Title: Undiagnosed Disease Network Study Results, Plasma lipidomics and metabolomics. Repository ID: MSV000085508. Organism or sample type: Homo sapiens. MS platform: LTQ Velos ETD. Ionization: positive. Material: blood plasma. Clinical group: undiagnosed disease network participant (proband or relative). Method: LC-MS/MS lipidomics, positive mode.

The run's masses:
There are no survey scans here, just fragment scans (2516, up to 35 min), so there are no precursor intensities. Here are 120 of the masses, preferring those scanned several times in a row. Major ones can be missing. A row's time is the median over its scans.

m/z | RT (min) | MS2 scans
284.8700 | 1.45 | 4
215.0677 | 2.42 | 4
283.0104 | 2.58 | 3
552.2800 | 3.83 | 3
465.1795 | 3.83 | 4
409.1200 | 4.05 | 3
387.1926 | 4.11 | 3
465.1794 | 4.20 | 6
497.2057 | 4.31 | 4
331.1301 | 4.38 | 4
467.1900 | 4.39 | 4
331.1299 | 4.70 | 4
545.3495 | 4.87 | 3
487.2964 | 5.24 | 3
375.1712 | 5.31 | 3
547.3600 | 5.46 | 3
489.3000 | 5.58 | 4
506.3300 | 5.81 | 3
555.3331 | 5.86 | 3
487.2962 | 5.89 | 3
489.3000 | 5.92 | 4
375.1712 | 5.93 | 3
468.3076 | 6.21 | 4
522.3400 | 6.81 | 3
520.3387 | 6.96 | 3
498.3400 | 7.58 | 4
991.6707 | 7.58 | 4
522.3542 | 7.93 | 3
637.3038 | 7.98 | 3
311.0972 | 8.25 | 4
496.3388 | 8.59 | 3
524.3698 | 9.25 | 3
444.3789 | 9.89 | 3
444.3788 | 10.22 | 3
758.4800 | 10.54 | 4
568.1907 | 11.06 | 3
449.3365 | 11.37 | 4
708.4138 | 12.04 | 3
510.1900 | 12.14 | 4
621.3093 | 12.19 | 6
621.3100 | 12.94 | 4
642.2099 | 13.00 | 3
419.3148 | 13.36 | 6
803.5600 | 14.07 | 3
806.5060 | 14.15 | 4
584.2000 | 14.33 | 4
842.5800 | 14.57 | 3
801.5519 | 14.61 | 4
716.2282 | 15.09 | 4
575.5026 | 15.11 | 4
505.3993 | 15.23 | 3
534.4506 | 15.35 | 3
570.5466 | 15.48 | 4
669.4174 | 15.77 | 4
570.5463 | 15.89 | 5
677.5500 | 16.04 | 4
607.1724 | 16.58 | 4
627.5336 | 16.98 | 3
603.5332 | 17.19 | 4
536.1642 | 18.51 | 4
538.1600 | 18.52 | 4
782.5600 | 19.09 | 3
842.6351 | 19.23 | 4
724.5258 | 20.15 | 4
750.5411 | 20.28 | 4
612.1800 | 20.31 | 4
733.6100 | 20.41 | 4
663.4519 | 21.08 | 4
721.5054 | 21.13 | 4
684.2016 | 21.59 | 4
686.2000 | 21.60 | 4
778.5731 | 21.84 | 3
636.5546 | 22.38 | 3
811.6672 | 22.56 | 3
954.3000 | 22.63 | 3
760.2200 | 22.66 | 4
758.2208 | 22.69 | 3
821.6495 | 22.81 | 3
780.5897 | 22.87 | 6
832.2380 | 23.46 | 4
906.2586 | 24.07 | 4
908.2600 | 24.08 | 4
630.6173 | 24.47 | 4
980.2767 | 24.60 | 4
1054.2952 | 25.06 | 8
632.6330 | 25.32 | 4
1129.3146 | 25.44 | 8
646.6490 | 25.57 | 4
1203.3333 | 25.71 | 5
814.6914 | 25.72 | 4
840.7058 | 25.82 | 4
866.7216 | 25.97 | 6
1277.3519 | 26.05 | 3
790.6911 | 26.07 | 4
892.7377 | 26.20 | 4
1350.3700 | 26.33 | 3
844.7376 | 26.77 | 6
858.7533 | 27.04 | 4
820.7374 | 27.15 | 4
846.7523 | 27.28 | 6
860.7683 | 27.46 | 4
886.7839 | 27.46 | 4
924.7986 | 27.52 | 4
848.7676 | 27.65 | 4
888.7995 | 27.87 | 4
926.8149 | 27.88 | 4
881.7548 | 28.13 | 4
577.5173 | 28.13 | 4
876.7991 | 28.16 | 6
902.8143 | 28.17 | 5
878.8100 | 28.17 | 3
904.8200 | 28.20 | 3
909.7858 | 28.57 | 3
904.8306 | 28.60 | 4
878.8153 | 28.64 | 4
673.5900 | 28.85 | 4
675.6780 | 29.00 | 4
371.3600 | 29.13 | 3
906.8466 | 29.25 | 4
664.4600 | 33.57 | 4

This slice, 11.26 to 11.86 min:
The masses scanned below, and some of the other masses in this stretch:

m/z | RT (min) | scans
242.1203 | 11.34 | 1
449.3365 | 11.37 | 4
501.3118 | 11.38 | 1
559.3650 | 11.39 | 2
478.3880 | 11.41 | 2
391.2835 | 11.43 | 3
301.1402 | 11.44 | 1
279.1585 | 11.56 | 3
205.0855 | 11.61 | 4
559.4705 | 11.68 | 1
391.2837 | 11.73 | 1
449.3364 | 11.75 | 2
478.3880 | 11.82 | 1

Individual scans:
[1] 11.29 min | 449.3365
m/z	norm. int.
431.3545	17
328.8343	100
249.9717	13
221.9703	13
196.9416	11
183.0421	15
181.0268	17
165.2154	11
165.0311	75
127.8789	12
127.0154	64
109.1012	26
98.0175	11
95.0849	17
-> Tentative composition C26H45N2O4+. This scan alone may not settle the call.

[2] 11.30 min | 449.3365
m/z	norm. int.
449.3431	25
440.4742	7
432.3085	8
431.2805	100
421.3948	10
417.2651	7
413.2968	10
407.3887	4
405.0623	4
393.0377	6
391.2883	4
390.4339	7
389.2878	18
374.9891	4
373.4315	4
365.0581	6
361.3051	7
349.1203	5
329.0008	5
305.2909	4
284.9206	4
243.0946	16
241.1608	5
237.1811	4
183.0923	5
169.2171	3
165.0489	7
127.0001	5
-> Tentative composition C26H45N2O4+. This scan alone may not settle the call. Much of the strong signal is not assigned to this ion.

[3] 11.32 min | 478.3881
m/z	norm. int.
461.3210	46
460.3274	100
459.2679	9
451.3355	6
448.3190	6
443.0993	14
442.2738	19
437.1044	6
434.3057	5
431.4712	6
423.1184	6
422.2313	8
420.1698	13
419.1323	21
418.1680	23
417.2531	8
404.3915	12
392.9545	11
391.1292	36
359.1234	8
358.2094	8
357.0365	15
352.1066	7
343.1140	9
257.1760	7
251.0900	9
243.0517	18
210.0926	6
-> Tentative composition C29H52NO4+. Much of the strong signal is not assigned to this ion.

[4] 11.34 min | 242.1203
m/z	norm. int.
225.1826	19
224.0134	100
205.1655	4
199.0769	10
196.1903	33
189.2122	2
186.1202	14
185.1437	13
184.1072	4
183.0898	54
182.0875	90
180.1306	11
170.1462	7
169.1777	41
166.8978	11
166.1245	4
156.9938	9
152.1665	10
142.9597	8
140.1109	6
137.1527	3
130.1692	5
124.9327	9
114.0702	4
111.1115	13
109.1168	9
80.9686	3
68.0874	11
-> Tentative composition C12H20NO2S+. This scan alone may not settle the call. Much of the strong signal is not assigned to this ion.

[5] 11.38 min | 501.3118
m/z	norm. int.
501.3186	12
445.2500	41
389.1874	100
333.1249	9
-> Ion C30H46O4P+, likely [M+H]+ of C30H45O4P; structure open. Estimated probability 0.78.
Ranked candidates for C30H45O4P [M+H]+:
CC1c2cc(C(C)(C)C)cc(C(C)(C)C)c2OP(=O)(O)Oc2c1cc(C(C)(C)C)cc2C(C)(C)C, p=0.22
Cc1c(C(C)(C)C)cc(C(C)(C)C)c2c1-c1c(C)c(C(C)(C)C)cc(C(C)(C)C)c1OP(=O)(O)O2, p=0.06
CC(C)(C)c1cc2c(c(C(C)(C)C)c1)OP(=O)(O)Oc1c(cc(C(C)(C)C)cc1C(C)(C)C)CC2, p=0.04
none of these, p=0.68
Fragment ions:
m/z 333.1249 C18H22O4P+
m/z 389.1874 C22H30O4P+
m/z 445.2500 C26H38O4P+ (loss of C4H8)
m/z 501.3186 C30H46O4P+ precursor

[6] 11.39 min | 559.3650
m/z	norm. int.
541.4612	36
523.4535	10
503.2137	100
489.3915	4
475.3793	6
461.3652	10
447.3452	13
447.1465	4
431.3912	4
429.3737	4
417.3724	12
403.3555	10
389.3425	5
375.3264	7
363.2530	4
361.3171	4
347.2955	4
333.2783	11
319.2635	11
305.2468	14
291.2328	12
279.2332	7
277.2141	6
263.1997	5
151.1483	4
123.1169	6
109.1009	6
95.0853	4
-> Small ions: 123.1169 C9H15+, 109.1009 C8H13+.

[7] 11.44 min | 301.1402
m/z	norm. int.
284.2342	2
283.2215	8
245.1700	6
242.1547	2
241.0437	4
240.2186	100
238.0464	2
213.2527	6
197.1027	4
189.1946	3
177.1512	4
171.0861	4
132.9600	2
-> Composition C16H22NaO4+; not identified further. This ion alone may not settle the call.

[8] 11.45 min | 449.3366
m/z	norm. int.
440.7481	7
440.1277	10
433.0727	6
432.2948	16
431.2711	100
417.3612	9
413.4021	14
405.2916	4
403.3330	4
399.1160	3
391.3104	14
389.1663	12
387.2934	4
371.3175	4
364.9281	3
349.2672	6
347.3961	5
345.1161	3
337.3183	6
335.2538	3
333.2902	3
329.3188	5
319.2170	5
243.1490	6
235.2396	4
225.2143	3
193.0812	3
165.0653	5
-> Composition C26H45N2O4+; not identified further. This scan alone may not settle the call. Much of the strong signal is not assigned to this ion.

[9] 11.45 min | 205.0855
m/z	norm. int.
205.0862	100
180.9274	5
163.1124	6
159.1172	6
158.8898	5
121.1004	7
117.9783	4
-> Tentative composition C12H13O3+.

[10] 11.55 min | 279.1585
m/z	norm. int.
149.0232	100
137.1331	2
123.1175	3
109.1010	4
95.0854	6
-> [M+H]+ of C16H22O4; a weak lead is Dibutyl phthalate, CCCCOC(=O)c1ccccc1C(=O)OCCCC or something close to it. Estimated probability 0.52. Class: Benzene and substituted derivatives.
Fragment ions:
m/z 95.0854 C7H11+
m/z 149.0232 C8H5O3+

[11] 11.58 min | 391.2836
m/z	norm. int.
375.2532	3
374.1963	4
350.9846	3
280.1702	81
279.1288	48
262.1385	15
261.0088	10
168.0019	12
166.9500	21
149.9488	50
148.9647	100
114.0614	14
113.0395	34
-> Tentative composition C24H39O4+. This scan alone may not settle the call. Much of the strong signal is not assigned to this ion.

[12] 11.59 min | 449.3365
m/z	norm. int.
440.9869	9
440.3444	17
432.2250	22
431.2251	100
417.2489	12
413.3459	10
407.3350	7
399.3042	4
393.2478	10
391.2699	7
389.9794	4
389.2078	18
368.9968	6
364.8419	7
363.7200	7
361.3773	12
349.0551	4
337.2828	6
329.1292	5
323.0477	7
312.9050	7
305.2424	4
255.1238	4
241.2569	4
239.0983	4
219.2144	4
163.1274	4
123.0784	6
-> Tentative composition C26H45N2O4+. This scan alone may not settle the call. Much of the strong signal is not assigned to this ion.

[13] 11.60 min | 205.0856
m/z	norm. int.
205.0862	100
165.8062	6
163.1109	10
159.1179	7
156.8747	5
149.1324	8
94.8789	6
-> Tentative composition C12H13O3+. This scan alone may not settle the call.

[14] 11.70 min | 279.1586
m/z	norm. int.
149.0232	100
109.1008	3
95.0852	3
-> [M+H]+ of C16H22O4; a weak lead is Dibutyl phthalate, CCCCOC(=O)c1ccccc1C(=O)OCCCC or something close to it. Estimated probability 0.52. Class: Benzene and substituted derivatives.
Fragment ions:
m/z 149.0232 C8H5O3+

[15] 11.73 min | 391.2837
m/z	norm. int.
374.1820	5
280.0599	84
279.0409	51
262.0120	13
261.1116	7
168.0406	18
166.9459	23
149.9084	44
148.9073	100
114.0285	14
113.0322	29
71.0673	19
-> Tentative composition C24H39O4+. This scan alone may not settle the call. Much of the strong signal is not assigned to this ion.

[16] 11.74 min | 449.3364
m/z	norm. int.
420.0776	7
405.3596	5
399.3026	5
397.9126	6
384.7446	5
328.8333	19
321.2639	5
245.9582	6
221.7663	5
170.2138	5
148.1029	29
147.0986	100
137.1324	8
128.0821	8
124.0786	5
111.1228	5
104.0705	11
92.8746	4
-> Tentative composition C26H45N2O4+. This scan alone may not settle the call. Much of the strong signal is not assigned to this ion.

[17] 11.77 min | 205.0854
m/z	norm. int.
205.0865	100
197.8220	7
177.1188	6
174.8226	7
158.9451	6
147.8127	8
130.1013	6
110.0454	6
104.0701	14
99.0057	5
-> Tentative composition C12H13O3+. This scan alone may not settle the call.

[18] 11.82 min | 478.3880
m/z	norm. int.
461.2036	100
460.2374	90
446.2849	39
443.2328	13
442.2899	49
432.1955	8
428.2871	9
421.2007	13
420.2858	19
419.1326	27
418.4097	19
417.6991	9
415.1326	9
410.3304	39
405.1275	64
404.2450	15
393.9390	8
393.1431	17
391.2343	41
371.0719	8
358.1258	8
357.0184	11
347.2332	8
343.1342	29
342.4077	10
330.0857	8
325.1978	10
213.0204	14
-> Tentative composition C29H52NO4+. Much of the strong signal is not assigned to this ion.

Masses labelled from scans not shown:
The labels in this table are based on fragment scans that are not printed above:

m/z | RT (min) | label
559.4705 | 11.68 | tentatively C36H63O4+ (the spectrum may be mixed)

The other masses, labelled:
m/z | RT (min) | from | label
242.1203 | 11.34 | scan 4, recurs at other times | tentatively C12H20NO2S+ (the spectrum may be mixed) (perhaps background, or a peak's tail)
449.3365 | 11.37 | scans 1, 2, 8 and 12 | tentatively C26H45N2O4+
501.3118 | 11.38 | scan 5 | probably C30H45O4P [M+H]+
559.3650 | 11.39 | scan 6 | unknown
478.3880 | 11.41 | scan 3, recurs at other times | tentatively C29H52NO4+ (the spectrum may be mixed) (perhaps background, or a peak's tail)
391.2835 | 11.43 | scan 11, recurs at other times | tentatively C24H39O4+ (the spectrum may be mixed) (perhaps background, or a peak's tail)
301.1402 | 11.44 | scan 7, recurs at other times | probably C16H22NaO4+ (perhaps background, or a peak's tail)
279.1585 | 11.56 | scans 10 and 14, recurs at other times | tentatively Dibutyl phthalate or an isomer, C16H22O4 [M+H]+, usually a lab contaminant (perhaps background, or a peak's tail)
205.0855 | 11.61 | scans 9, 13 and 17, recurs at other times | tentatively C12H13O3+ (perhaps background, or a peak's tail)
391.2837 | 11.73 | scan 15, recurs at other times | tentatively C24H39O4+ (the spectrum may be mixed) (perhaps background, or a peak's tail)
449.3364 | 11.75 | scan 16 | tentatively C26H45N2O4+ (the spectrum may be mixed)
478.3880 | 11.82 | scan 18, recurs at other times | tentatively C29H52NO4+ (the spectrum may be mixed) (perhaps background, or a peak's tail)